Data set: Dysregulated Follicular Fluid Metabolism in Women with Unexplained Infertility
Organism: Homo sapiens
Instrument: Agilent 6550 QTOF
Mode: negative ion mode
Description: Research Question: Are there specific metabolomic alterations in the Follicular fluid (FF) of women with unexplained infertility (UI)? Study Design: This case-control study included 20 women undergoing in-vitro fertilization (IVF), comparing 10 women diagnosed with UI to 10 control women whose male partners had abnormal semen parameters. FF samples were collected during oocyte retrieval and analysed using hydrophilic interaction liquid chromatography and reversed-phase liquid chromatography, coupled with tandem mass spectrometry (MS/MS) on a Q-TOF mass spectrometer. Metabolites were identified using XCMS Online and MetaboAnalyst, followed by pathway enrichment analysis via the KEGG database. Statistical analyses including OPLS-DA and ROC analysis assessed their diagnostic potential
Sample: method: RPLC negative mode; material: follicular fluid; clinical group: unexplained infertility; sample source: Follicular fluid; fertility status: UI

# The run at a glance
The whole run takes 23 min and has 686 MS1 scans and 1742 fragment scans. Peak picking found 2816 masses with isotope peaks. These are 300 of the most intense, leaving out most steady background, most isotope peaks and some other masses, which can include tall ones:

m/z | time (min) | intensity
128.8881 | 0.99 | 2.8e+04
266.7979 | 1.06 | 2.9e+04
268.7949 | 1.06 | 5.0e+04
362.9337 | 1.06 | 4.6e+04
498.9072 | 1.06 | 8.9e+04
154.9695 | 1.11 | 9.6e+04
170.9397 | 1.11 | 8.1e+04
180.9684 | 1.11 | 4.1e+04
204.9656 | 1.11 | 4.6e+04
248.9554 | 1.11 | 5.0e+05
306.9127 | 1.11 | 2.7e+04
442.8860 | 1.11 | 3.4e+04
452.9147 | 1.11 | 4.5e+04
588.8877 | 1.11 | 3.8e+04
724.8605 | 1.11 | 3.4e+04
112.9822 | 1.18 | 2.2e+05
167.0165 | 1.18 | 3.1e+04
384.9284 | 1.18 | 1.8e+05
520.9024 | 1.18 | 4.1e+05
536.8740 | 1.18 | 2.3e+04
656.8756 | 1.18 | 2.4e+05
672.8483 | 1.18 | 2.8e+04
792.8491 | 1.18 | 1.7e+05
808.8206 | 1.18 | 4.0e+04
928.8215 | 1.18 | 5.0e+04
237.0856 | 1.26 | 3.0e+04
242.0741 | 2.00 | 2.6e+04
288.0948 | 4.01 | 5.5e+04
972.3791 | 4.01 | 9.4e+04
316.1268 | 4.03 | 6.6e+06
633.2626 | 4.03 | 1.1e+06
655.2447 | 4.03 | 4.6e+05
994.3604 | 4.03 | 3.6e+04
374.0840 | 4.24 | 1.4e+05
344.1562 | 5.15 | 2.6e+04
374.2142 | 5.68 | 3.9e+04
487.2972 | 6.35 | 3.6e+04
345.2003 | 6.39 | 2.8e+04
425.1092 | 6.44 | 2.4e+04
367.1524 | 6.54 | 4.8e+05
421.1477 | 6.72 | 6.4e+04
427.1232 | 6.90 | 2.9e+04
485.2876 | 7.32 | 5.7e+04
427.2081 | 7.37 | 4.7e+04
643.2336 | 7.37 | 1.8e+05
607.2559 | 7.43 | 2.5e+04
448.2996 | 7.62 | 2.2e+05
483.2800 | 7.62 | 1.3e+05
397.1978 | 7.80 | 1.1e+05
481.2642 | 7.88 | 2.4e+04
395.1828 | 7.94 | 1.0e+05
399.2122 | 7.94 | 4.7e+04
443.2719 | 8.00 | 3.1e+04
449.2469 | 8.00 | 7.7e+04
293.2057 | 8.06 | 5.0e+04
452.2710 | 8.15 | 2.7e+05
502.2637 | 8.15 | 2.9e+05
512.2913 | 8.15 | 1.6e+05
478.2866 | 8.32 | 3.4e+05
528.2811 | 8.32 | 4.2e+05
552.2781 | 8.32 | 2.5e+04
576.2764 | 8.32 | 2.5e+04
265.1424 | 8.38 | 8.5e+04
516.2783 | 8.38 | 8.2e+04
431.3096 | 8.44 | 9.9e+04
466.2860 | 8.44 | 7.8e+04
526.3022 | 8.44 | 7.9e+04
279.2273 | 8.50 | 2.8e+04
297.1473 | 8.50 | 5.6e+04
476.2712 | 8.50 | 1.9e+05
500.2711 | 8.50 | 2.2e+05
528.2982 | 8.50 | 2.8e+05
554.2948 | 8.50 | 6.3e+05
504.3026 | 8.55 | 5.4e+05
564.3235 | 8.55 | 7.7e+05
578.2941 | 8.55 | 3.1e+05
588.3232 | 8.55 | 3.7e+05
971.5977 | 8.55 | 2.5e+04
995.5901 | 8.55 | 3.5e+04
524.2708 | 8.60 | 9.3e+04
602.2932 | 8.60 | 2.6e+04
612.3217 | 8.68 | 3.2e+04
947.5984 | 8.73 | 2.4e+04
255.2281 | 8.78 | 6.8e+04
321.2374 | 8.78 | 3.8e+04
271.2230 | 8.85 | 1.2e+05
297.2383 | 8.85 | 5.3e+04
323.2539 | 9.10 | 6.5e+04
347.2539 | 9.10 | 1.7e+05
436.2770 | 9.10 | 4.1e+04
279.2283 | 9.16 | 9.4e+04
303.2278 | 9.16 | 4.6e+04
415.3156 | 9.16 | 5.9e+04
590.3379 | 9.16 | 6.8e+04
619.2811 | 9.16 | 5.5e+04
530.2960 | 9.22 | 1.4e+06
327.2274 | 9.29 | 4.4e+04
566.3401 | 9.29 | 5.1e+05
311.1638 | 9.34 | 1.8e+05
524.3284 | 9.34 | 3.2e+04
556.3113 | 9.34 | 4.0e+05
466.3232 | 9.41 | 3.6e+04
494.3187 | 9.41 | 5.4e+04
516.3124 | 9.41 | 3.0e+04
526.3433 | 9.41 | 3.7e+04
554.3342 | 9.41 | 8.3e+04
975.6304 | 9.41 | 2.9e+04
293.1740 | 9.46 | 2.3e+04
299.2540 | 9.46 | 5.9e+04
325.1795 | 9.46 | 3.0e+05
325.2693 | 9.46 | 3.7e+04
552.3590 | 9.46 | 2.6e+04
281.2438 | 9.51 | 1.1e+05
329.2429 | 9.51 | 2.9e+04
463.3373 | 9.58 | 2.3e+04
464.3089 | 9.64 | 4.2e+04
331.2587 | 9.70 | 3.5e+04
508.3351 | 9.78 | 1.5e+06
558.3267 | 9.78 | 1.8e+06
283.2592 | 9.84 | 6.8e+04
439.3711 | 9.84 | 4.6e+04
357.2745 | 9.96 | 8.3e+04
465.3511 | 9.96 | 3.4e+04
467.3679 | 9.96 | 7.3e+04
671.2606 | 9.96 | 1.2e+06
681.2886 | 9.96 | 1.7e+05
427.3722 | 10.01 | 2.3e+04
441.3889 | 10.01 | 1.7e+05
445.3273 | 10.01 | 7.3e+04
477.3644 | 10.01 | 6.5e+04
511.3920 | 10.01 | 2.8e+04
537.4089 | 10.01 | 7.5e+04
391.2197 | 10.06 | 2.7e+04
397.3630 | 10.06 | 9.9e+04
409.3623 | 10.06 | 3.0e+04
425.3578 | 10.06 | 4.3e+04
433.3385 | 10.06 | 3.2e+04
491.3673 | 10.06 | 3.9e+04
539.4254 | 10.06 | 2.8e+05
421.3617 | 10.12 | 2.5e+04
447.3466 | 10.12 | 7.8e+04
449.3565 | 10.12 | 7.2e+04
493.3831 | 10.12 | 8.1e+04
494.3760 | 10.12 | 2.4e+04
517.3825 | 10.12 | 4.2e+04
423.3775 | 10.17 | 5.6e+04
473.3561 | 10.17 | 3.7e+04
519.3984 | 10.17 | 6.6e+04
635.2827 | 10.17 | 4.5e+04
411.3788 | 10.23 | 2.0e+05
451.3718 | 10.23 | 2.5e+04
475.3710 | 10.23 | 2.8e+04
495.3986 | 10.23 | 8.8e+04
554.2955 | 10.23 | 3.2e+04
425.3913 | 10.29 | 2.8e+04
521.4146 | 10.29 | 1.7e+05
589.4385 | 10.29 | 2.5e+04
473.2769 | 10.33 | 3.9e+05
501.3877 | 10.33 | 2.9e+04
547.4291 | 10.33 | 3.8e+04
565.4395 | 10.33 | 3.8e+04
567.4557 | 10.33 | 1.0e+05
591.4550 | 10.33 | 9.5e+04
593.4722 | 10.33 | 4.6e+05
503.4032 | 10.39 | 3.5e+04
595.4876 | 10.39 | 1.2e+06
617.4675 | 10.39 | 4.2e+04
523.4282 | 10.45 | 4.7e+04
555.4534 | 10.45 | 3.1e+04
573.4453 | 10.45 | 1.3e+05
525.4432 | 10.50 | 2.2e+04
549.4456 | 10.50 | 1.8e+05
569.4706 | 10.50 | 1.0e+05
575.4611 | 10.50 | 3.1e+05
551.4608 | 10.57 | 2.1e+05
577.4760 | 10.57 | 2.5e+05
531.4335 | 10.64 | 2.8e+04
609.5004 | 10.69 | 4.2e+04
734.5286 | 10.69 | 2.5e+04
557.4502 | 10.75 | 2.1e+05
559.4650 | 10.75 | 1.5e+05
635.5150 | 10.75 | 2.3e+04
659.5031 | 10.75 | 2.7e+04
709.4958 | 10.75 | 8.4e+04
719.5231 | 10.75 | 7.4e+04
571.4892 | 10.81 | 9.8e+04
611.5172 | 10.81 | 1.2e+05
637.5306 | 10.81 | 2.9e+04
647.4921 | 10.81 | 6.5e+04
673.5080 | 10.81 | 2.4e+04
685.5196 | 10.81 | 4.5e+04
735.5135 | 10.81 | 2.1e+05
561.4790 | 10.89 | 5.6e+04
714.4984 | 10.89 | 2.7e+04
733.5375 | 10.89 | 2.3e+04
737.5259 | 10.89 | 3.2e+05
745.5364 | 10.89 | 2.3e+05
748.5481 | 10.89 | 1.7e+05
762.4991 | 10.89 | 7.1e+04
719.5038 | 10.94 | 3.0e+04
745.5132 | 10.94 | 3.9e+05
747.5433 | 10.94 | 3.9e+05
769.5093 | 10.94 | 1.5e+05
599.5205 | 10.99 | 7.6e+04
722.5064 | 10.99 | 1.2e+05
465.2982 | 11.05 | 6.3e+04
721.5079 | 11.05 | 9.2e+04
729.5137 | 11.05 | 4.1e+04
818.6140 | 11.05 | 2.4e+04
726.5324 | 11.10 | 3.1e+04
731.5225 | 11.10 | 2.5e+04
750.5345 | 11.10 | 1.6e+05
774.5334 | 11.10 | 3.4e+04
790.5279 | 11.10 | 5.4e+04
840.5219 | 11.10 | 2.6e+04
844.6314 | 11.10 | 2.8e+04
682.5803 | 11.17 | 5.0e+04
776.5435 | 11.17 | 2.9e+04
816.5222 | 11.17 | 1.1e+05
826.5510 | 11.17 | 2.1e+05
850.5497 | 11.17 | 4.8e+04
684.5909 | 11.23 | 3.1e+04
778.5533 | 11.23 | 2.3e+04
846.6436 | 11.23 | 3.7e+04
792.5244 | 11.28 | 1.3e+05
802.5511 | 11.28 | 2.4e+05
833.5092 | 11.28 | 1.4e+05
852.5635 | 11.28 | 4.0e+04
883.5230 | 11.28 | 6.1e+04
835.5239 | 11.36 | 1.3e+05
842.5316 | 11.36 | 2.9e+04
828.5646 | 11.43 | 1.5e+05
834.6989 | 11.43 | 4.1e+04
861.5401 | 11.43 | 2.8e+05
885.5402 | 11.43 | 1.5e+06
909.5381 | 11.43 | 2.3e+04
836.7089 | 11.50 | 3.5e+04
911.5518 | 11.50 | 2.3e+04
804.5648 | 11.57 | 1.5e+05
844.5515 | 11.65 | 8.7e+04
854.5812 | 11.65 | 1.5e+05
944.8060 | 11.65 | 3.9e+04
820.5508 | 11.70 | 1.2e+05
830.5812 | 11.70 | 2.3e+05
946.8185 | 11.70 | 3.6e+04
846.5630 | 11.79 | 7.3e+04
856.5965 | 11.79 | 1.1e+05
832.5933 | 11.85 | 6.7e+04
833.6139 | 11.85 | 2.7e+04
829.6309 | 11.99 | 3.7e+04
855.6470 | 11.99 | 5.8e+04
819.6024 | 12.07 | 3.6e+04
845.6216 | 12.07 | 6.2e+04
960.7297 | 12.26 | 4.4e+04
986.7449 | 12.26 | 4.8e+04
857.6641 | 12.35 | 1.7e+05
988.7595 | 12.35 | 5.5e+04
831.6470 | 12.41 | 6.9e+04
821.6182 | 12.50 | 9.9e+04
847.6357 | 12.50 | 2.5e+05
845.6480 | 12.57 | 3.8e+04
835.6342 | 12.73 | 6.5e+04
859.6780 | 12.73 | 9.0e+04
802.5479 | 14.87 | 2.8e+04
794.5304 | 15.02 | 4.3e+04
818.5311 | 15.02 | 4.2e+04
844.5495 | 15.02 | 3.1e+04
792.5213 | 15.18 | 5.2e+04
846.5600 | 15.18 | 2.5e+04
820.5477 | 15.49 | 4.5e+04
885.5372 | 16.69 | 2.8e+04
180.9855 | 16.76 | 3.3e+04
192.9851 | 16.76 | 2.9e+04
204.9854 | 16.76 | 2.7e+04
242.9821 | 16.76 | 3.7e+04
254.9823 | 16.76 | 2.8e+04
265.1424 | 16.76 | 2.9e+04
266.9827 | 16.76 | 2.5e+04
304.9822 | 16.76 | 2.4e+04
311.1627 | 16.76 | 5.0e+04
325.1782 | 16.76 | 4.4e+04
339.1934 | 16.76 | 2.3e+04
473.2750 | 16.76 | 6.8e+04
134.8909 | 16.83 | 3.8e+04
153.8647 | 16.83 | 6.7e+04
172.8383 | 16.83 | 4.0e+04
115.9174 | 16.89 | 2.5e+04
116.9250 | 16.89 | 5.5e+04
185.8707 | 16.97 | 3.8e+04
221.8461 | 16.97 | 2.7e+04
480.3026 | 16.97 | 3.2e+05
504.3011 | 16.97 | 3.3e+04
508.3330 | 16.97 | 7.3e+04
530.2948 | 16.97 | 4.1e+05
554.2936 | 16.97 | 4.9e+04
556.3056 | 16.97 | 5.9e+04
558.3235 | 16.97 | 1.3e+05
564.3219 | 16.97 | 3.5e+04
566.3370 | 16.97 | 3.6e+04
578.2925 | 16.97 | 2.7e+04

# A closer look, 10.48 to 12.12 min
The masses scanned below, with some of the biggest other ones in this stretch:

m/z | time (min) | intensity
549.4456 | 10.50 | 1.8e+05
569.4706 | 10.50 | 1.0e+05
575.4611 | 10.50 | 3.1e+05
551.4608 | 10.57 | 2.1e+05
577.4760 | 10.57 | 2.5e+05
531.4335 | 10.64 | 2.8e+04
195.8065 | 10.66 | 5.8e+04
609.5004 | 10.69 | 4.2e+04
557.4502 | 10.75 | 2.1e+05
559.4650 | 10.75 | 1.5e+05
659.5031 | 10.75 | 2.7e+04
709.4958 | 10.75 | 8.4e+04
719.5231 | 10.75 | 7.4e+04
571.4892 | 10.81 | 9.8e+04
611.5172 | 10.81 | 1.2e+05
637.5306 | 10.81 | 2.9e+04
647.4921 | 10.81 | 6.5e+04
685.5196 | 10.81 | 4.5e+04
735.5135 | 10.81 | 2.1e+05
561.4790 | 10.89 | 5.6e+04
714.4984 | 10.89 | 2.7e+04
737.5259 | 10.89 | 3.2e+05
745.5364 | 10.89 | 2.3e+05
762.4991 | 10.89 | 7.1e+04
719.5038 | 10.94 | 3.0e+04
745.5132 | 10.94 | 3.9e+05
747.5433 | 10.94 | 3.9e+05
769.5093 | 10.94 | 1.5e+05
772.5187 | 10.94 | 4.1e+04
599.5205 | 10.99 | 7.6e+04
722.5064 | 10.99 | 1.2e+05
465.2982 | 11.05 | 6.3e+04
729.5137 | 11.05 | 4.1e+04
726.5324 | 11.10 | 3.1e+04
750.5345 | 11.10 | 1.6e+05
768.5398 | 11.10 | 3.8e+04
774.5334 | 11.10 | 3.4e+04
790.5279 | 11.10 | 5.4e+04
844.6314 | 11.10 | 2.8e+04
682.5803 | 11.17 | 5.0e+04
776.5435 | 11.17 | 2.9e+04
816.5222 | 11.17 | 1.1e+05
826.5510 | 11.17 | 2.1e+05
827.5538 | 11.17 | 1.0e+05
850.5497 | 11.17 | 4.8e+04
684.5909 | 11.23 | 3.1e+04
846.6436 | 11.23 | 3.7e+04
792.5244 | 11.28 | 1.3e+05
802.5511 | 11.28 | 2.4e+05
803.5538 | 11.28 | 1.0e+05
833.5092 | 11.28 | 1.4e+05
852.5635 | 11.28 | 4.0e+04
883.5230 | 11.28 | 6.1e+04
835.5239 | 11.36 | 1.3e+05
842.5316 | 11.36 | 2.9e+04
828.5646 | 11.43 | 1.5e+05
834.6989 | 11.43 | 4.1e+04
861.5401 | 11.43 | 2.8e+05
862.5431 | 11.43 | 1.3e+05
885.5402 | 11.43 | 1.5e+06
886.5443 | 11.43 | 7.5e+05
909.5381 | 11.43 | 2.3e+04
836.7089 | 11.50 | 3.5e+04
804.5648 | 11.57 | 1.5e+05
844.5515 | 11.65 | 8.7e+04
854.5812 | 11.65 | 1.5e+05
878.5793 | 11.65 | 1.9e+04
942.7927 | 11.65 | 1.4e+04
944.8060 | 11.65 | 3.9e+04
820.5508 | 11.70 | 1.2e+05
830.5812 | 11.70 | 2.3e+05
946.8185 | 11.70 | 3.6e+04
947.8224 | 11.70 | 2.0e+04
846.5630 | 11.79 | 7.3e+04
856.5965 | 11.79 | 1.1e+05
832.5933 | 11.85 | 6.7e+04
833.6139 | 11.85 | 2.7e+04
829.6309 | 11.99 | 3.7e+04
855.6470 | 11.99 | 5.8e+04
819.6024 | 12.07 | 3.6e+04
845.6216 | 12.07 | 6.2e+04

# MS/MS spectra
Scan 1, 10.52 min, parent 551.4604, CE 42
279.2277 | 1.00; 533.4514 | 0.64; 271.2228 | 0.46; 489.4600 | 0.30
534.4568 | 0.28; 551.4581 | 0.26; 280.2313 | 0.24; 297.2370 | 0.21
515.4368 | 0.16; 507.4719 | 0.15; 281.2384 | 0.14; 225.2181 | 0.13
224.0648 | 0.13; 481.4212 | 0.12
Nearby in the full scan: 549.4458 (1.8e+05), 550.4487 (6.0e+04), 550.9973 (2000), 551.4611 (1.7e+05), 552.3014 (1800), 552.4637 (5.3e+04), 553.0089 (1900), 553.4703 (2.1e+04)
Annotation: Precursor loses H2O to 533.4514, 2 H2O to 515.4368, CO2 to 507.4719. Formula: undetermined. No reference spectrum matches.

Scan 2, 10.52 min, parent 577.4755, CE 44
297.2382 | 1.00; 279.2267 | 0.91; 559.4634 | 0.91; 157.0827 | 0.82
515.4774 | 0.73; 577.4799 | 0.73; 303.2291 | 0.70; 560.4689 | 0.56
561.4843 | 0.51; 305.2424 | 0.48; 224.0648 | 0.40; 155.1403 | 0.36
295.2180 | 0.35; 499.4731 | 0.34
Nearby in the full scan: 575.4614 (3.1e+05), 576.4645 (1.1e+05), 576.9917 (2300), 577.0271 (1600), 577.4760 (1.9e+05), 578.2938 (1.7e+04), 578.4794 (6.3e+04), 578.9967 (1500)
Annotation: Precursor loses H2O to 559.4634. Formula: undetermined. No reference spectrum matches.

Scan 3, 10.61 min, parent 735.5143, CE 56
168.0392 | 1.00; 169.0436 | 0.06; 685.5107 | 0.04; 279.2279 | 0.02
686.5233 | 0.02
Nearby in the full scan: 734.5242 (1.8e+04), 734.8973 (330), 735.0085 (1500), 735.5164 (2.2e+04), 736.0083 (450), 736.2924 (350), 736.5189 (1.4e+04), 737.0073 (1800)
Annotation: Best ion formula, uncertain: C39H77ClN2O6P-.

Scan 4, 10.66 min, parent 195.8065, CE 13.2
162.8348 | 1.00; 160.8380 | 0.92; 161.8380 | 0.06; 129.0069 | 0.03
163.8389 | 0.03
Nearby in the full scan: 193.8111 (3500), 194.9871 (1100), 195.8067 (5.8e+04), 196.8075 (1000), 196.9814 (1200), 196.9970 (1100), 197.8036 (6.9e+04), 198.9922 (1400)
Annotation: Likely inorganic or metal-containing ion.

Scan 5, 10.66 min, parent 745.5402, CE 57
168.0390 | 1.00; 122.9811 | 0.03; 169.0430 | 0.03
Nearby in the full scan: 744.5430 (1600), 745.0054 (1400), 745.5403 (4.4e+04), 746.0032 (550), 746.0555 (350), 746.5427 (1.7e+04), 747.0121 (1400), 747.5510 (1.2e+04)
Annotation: Best ion formula, uncertain: C40H78N2O8P-. This ion alone may not settle the call.

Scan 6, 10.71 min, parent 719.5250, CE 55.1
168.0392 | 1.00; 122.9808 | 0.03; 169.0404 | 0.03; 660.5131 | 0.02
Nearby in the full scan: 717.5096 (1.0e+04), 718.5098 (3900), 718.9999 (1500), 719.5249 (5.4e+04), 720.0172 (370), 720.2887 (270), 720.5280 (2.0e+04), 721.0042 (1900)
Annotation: Best ion formula, uncertain: C38H76N2O8P-. This ion alone may not settle the call.

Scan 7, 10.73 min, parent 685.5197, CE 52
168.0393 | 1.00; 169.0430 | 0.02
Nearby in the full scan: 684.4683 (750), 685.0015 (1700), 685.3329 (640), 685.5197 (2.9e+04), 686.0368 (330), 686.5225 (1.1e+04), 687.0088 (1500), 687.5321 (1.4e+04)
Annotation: Best ion formula, uncertain: C38H74N2O6P-. This scan alone may not settle the call.

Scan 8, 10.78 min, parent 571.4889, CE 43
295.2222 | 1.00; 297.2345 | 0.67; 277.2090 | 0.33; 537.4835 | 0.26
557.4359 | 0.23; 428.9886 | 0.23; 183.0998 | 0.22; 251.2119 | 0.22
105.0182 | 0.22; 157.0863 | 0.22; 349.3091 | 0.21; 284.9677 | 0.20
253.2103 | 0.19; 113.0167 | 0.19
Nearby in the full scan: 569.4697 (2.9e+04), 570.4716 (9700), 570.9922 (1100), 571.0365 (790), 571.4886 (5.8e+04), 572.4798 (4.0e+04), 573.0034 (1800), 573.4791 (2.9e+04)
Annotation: Best ion formula, uncertain: C34H67O6-. Some main peaks are unassigned, so the spectrum may be mixed.

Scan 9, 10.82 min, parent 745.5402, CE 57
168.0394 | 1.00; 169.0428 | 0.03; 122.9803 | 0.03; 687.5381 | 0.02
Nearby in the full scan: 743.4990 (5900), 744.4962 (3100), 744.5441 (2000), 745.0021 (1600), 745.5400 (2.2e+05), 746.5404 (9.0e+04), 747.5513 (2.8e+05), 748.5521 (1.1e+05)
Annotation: Best ion formula, uncertain: C40H78N2O8P-. This ion alone may not settle the call.

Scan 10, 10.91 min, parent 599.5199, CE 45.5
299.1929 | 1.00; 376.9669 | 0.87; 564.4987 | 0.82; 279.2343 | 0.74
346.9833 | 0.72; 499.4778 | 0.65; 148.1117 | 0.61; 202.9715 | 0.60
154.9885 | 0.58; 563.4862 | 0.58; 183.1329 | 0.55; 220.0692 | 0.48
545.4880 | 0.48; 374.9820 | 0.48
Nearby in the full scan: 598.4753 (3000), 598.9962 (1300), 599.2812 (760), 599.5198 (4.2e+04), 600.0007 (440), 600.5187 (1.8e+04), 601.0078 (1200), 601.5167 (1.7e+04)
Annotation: Precursor loses 3 H2O to 545.4880. Formula: undetermined. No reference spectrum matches.

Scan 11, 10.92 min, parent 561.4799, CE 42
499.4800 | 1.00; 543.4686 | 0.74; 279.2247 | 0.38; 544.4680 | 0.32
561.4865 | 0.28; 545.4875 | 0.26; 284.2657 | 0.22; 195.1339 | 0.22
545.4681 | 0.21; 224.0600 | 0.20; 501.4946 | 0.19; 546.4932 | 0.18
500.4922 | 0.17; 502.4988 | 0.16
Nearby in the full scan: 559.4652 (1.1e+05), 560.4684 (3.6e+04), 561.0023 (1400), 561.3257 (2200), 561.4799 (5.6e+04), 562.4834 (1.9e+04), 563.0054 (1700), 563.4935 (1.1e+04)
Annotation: Precursor loses H2O to 543.4686. Formula: undetermined. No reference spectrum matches.

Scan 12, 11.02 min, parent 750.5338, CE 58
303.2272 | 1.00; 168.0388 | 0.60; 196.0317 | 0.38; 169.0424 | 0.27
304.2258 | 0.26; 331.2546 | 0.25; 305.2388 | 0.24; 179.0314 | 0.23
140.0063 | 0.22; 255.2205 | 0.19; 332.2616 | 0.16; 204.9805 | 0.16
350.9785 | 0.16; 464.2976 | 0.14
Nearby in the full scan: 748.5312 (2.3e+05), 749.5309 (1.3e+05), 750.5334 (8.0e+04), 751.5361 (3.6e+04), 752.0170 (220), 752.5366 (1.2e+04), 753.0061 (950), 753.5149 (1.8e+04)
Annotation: Best ion formula, uncertain: C43H77NO7P-. This scan alone may not settle the call.

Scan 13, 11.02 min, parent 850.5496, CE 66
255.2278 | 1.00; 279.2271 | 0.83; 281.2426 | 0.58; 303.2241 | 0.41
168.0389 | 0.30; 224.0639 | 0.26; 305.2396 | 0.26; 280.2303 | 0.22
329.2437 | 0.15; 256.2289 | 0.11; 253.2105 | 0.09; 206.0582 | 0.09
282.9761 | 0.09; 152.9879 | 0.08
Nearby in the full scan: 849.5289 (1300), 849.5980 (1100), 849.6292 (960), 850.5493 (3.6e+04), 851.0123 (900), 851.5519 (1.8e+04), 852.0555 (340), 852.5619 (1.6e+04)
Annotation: Best ion formula, uncertain: C47H81NO10P-. This scan alone may not settle the call.

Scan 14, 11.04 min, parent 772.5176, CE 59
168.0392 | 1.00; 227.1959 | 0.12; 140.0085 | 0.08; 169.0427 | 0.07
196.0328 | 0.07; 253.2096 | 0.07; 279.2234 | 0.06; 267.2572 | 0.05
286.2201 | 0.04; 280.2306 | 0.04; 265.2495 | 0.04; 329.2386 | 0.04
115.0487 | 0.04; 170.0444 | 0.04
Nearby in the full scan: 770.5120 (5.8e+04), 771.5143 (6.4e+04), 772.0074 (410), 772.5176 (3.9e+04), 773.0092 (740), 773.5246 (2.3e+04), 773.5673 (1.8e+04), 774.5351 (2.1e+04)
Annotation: Tentatively the lipid PE O-38:5 (C43H78NO7P, [M+Na-2H]-). This ion alone may not settle the call.
Annotated peaks:
- 265.2495 C16H34NaO-

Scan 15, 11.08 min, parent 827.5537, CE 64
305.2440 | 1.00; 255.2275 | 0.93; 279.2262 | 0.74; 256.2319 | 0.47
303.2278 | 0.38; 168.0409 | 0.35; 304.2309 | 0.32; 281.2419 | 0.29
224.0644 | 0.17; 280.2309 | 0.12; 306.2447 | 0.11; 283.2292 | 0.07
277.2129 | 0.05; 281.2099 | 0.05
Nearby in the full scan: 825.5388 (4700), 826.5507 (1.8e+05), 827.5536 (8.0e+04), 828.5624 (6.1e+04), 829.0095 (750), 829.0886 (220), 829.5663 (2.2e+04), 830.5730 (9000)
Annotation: Ion formula C45H81NO10P-; adduct and structure open. What was isolated is the M+1 isotope of that ion.

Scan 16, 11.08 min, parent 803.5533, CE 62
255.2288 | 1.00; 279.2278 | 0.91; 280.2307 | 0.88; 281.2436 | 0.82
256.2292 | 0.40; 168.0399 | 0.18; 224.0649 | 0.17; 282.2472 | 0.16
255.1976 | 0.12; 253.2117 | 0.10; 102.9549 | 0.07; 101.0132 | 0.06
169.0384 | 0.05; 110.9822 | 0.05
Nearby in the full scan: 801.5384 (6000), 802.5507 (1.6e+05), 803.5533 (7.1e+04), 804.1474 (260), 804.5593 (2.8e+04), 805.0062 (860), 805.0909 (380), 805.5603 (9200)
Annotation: Best ion formula, uncertain: C43H81NO10P-. What was isolated is the M+1 isotope of that ion.

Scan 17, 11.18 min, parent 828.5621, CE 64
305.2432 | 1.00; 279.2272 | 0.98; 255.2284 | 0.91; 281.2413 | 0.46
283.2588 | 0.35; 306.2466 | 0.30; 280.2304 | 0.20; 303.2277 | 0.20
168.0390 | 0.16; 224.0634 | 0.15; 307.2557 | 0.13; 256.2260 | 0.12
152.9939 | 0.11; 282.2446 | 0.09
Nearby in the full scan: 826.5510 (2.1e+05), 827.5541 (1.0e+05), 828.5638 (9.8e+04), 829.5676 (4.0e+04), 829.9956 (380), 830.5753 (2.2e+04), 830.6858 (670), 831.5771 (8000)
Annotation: Ion formula C45H81NO10P-; adduct and structure open. What was isolated is the M+2 isotope of that ion.

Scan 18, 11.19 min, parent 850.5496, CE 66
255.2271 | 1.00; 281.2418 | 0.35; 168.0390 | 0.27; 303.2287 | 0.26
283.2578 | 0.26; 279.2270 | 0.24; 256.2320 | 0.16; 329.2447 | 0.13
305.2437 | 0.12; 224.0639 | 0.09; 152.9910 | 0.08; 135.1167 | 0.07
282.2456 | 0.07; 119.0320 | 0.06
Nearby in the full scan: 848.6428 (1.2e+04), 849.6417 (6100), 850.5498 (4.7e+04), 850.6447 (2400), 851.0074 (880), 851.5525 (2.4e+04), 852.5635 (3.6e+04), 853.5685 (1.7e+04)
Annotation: Best ion formula, uncertain: C47H81NO10P-.

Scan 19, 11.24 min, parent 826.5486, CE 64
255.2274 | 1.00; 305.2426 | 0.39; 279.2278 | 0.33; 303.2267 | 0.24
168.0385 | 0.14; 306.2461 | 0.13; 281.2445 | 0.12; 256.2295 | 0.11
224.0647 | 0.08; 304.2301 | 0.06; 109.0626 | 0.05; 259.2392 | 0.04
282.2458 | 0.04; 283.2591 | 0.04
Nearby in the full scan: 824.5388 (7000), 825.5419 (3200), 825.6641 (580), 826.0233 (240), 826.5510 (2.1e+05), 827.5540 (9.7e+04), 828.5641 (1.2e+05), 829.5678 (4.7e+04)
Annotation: Ion formula C45H81NO10P-; adduct and structure open. Some main peaks are unassigned, so the spectrum may be mixed.

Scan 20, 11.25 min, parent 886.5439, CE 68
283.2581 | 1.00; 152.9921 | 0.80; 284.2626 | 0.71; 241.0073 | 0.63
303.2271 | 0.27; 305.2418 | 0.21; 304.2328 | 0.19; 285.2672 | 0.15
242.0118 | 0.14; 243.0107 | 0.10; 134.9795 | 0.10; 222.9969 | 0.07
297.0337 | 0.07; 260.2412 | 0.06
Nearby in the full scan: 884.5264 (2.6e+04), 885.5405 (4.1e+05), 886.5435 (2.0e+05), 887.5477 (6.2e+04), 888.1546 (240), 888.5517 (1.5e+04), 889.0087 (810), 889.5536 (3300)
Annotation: Ion formula C47H82O13P-; adduct and structure open. What was isolated is the M+1 isotope of that ion.

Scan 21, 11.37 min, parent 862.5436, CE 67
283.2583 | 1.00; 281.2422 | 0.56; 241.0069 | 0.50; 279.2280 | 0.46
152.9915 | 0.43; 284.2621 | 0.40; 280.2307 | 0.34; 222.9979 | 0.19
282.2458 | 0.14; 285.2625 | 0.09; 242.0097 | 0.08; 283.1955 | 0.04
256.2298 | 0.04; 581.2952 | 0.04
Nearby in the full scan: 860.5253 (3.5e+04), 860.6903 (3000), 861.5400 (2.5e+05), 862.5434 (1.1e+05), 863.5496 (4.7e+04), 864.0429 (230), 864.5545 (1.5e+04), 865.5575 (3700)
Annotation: Best ion formula, uncertain: C45H82O13P-. What was isolated is the M+1 isotope of that ion.

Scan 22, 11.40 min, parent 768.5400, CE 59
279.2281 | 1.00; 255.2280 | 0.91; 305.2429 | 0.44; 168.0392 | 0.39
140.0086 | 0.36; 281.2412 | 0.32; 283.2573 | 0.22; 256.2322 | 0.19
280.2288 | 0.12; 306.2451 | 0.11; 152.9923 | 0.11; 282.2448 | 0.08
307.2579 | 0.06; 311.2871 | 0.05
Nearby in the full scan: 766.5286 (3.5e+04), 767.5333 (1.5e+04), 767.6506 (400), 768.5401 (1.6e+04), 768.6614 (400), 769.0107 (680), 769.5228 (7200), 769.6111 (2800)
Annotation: Best ion formula, uncertain: C43H77NO8P-. What was isolated is the M+2 isotope of that ion.

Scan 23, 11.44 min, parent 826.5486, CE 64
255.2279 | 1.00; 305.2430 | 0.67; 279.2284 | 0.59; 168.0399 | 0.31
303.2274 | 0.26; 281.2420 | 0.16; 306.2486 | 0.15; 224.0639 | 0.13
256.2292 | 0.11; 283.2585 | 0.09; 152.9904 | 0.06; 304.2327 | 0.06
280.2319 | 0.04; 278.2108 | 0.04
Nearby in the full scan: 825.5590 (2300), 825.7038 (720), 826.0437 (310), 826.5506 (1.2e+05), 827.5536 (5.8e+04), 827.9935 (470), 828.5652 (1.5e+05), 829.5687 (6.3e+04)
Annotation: Ion formula C45H81NO10P-; adduct and structure open.

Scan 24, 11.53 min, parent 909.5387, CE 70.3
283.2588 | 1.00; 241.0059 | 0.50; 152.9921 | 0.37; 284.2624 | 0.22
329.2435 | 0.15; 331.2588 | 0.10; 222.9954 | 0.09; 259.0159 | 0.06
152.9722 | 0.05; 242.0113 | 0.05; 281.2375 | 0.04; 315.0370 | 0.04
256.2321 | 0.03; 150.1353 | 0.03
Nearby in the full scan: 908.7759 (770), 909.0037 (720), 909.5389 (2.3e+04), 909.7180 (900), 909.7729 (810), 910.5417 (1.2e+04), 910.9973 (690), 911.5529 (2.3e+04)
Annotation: Ion formula C49H82O13P-; adduct and structure open.

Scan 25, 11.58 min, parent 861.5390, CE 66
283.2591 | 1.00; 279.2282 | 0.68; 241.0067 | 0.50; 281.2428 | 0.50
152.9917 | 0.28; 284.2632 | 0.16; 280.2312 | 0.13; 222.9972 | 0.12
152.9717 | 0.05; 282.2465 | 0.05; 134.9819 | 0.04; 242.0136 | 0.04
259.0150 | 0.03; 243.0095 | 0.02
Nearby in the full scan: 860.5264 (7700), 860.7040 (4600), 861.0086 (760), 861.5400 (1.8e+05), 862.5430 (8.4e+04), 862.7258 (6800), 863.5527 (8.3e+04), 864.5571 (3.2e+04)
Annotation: Best ion formula, uncertain: C45H82O13P-. This scan alone may not settle the call. Some main peaks are unassigned, so the spectrum may be mixed.

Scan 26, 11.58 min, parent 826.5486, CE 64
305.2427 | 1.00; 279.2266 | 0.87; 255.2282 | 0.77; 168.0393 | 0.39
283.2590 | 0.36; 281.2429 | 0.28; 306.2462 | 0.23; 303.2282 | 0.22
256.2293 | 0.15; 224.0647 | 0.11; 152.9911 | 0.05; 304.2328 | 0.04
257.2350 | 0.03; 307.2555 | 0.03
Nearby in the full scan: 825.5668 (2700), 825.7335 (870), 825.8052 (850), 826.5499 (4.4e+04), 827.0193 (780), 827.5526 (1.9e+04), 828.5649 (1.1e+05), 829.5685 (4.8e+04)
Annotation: Ion formula C45H81NO10P-; adduct and structure open.

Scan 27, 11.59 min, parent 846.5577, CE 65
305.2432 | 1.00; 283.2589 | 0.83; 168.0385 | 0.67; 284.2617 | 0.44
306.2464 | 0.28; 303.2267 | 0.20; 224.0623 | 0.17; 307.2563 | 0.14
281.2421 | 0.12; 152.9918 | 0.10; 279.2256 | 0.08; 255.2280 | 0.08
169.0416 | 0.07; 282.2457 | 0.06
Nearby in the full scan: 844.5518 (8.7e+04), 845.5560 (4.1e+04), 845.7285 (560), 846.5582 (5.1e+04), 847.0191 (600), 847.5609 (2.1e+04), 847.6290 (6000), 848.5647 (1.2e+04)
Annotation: Best ion formula, uncertain: C48H81NO9P-.

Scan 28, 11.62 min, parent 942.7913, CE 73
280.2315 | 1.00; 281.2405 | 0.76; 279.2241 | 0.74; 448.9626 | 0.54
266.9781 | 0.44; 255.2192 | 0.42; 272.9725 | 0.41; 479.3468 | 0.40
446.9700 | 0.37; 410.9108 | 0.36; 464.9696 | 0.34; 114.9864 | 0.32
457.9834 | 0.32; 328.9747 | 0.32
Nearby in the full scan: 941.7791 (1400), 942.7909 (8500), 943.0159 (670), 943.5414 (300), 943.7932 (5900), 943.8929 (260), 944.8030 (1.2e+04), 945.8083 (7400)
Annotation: Best ion formula, uncertain: C55H108NO10-. Some main peaks are unassigned, so the spectrum may be mixed.

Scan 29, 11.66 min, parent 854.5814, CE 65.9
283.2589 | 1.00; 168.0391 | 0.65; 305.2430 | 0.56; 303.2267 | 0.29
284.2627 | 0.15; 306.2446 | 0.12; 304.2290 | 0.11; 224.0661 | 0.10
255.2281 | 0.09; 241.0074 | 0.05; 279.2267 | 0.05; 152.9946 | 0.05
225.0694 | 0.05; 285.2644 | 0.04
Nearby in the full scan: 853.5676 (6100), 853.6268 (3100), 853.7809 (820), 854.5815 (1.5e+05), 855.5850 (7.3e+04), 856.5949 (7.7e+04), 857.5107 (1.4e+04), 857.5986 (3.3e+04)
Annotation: Best ion formula, uncertain: C47H85NO10P-.

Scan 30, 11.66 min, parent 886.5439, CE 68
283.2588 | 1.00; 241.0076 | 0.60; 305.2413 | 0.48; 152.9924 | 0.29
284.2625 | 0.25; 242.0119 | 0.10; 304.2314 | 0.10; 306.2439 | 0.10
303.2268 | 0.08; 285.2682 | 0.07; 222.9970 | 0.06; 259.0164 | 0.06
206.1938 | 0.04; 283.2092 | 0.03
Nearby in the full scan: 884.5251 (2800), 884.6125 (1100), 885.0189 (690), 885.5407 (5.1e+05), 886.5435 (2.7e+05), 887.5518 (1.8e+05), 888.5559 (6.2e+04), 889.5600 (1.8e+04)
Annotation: Ion formula C47H82O13P-; adduct and structure open. What was isolated is the M+1 isotope of that ion.

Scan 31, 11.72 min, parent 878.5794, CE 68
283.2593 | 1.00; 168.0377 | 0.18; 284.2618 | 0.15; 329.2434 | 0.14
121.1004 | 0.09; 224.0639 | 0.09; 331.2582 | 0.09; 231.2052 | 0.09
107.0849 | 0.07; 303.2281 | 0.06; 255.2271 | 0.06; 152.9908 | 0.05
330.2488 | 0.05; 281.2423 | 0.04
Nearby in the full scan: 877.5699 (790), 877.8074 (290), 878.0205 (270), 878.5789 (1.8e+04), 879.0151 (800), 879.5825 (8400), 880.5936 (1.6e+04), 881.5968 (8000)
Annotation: Formula: undetermined. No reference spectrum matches.

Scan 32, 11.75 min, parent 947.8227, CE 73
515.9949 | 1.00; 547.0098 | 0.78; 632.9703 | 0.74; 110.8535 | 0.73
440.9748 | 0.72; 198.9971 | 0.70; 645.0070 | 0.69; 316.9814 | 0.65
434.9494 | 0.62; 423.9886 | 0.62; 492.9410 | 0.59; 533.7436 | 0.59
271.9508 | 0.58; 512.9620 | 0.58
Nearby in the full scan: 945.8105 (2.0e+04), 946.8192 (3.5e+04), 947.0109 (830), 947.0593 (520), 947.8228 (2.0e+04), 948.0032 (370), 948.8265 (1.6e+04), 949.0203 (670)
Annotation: Best ion formula, uncertain: C59H111O8-. Some main peaks are unassigned, so the spectrum may be mixed.

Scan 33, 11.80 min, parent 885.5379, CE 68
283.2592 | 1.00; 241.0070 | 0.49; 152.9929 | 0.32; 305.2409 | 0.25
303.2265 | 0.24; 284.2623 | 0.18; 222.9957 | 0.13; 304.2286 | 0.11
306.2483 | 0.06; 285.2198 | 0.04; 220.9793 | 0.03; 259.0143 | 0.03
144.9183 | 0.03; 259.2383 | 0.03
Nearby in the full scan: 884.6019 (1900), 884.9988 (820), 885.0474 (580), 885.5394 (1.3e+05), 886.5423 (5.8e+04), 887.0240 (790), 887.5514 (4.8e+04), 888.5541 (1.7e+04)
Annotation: Ion formula C47H82O13P-; adduct and structure open.

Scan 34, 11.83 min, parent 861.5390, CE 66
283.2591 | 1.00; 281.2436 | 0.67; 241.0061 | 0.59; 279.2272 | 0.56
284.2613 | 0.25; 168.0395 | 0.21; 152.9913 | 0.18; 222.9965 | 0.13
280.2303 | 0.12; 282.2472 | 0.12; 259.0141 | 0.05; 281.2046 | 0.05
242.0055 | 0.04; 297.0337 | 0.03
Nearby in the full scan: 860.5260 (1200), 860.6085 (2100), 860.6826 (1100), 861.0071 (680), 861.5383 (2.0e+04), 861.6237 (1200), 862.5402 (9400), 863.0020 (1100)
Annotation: Best ion formula, uncertain: C45H82O13P-.

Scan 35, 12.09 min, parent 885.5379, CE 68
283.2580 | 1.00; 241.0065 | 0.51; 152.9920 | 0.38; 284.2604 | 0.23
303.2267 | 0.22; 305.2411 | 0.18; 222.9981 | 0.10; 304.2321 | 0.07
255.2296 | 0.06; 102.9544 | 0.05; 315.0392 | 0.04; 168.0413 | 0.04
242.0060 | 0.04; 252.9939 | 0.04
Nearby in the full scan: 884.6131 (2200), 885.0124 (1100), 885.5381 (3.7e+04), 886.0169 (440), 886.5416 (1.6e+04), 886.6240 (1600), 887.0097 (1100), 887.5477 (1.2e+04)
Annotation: Ion formula C47H82O13P-; adduct and structure open.

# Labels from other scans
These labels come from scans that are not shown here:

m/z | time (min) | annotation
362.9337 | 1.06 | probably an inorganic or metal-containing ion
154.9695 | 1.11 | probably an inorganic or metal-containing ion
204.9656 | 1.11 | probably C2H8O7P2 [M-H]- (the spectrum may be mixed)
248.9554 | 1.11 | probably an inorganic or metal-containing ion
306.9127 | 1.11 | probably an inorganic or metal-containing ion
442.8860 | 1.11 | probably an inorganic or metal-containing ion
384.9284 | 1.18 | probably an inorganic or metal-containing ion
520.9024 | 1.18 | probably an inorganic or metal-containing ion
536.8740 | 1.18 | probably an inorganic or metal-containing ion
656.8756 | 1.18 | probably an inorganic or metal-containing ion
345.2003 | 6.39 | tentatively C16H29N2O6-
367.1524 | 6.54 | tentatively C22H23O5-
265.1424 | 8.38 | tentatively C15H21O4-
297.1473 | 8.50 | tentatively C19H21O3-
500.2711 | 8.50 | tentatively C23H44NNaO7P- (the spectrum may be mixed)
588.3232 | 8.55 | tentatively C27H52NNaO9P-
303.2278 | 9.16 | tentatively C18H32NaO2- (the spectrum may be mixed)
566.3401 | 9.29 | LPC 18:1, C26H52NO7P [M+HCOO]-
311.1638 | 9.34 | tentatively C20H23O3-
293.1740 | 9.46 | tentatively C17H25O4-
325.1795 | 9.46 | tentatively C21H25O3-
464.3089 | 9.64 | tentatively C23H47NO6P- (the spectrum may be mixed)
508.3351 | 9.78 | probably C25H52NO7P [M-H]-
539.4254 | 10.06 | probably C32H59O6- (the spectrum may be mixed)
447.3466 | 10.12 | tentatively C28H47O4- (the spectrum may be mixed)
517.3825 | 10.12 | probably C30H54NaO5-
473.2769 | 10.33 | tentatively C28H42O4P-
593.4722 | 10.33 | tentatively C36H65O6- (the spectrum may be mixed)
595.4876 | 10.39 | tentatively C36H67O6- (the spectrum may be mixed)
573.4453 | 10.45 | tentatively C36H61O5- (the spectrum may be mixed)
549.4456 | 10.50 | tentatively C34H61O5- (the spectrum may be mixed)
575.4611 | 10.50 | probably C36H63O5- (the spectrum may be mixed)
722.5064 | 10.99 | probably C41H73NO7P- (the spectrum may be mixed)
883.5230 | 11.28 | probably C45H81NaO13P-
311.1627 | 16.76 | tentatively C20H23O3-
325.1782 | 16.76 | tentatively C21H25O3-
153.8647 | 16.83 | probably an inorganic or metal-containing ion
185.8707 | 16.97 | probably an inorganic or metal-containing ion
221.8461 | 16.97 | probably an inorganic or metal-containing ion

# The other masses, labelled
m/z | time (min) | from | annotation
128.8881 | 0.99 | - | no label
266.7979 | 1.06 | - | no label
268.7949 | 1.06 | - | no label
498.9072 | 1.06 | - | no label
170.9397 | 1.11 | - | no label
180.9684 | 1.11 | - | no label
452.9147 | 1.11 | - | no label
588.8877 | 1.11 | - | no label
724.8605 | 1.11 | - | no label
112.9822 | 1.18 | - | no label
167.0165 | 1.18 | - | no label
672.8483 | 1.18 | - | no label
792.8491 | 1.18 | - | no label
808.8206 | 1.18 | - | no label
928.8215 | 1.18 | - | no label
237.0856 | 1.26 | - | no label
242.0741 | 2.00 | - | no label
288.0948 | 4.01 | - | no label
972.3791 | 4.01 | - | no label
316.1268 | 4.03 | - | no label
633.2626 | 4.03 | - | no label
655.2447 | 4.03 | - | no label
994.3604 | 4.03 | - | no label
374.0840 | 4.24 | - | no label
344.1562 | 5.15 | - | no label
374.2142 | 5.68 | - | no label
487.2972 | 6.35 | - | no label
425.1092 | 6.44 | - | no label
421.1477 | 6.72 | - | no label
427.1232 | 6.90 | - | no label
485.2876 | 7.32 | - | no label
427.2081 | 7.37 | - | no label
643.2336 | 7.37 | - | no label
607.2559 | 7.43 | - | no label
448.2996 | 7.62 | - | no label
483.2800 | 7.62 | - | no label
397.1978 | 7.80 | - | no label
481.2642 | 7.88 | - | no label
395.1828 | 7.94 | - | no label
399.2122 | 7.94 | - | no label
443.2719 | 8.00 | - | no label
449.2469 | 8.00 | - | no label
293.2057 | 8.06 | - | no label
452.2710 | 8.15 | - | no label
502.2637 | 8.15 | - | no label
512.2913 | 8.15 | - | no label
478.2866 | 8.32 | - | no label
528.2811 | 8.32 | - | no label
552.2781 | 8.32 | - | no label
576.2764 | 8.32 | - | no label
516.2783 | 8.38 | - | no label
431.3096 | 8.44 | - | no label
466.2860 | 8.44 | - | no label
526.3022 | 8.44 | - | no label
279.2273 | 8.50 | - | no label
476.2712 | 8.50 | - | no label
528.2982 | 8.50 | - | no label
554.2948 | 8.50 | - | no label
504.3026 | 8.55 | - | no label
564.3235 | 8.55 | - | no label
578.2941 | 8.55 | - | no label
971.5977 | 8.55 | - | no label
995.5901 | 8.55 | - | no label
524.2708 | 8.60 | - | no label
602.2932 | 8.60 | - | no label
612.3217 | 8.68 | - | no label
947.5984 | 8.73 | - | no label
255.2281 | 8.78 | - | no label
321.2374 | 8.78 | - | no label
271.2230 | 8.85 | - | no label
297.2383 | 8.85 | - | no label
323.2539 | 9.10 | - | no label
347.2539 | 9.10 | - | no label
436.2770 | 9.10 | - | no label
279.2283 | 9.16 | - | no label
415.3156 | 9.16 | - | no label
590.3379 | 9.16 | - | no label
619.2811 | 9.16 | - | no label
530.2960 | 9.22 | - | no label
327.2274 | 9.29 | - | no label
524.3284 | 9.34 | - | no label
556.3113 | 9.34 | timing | probably [M+Cl]- of the molecule that gives 566.3401 (LPC 18:1)
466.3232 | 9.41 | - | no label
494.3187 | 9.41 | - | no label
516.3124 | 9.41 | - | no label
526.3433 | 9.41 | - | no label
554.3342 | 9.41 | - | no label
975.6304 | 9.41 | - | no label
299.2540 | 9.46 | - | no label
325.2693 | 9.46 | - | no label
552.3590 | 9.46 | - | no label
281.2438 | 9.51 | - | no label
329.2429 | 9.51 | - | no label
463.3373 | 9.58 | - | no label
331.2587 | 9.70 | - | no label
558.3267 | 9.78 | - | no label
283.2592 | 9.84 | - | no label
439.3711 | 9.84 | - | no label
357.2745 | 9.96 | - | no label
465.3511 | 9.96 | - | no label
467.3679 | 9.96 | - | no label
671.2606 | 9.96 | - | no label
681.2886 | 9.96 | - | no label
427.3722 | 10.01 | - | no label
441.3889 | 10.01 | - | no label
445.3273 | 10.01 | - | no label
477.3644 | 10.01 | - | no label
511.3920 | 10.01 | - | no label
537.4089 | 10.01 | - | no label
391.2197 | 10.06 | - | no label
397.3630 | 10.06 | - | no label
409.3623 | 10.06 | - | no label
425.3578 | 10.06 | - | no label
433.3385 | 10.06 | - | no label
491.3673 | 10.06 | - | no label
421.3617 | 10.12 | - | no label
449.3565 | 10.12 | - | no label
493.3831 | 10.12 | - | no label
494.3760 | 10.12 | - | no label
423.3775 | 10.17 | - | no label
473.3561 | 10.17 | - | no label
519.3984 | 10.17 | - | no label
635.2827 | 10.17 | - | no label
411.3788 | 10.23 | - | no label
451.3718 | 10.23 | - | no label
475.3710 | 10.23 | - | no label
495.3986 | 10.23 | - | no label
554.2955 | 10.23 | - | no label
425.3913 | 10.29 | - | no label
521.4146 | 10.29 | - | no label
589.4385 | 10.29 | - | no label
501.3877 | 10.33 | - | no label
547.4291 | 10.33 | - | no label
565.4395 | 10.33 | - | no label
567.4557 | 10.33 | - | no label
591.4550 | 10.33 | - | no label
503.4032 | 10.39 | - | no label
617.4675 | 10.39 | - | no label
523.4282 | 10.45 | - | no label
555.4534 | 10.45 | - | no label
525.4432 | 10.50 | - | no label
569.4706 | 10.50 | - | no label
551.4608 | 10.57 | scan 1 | no label
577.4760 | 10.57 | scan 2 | no label
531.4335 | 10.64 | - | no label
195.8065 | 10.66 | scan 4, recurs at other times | probably an inorganic or metal-containing ion (perhaps background, or a peak's tail)
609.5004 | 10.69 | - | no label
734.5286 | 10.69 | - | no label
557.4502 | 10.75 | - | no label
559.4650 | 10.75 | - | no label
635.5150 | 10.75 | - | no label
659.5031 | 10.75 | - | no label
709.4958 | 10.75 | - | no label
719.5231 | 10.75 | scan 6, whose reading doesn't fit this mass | no label
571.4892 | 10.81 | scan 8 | tentatively C34H67O6- (the spectrum may be mixed)
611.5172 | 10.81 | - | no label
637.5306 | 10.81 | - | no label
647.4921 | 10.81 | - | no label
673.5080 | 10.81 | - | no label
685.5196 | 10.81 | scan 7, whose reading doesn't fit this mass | no label
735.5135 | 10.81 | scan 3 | tentatively C39H77ClN2O6P-
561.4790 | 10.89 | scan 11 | no label
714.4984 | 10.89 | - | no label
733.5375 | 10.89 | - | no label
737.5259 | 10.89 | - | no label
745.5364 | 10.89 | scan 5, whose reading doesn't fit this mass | no label
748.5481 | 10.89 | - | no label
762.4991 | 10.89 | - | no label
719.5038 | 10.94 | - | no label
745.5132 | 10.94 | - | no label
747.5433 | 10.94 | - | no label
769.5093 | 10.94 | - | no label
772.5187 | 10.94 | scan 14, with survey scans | probably an isotope peak of 769.5093, and not the ion that its scan alone suggests
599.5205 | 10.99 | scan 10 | no label
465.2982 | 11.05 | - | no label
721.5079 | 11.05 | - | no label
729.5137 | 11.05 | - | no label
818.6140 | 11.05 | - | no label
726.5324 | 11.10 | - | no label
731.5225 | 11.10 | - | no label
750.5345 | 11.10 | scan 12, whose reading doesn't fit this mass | no label
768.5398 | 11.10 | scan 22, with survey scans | probably an isotope peak of 766.5300
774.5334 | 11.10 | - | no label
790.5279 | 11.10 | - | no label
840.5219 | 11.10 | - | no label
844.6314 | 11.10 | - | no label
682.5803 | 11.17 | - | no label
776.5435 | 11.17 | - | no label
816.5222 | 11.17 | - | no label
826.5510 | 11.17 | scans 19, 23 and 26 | probably C45H81NO10P- (the spectrum may be mixed)
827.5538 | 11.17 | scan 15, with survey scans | probably an isotope peak of 826.5510
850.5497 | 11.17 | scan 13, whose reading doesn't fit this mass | no label
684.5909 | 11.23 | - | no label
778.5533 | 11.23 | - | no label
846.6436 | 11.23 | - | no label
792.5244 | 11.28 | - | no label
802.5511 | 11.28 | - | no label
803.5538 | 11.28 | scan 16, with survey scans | probably an isotope peak of 802.5511
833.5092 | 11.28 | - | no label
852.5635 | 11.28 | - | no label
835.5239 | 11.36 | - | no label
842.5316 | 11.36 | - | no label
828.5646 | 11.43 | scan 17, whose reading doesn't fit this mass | no label
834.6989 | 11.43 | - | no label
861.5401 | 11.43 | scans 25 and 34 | tentatively C45H82O13P- (the spectrum may be mixed)
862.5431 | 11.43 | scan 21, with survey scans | probably an isotope peak of 861.5401
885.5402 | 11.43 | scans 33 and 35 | probably C47H82O13P-
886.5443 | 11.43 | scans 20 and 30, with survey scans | probably an isotope peak of 885.5402
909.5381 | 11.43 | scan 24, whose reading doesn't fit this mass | no label
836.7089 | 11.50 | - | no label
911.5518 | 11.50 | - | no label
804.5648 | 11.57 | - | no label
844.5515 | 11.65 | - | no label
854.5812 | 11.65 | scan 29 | tentatively C47H85NO10P-
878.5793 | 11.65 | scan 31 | no label
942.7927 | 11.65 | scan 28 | tentatively C55H108NO10- (the spectrum may be mixed)
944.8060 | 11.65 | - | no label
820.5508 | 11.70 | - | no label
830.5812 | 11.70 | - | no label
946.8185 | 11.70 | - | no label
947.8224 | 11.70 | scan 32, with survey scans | probably an isotope peak of 946.8185, and not the ion that its scan alone suggests
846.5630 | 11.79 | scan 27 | tentatively C48H81NO9P-
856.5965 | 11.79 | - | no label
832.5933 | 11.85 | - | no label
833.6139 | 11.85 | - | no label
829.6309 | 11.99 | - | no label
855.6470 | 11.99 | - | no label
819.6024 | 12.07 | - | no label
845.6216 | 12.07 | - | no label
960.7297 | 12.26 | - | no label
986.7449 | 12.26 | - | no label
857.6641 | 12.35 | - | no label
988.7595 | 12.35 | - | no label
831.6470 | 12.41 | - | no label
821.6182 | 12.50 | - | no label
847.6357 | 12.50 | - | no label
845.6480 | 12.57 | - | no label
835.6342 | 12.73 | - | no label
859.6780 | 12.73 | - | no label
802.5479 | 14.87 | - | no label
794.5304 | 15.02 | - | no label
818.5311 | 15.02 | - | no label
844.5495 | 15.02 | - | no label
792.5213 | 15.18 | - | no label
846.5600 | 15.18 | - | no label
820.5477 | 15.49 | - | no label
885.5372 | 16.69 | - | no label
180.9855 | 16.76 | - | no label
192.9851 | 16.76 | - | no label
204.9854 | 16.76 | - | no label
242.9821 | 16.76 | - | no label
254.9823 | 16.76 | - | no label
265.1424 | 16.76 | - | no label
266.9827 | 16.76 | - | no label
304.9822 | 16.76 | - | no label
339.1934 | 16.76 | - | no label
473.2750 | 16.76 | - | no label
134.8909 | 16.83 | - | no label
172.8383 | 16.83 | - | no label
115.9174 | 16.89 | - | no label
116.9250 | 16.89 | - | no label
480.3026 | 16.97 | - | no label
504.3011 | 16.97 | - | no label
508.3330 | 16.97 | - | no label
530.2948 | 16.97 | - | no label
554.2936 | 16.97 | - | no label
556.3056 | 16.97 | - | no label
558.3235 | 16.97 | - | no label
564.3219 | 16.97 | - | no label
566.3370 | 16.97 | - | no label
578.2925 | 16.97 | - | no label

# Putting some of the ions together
- At 9.29 min, 2 masses probably come from one molecule, LPC 18:1 (C26H52NO7P): 566.3401 [M+HCOO]- and 556.3113 [M+Cl]-.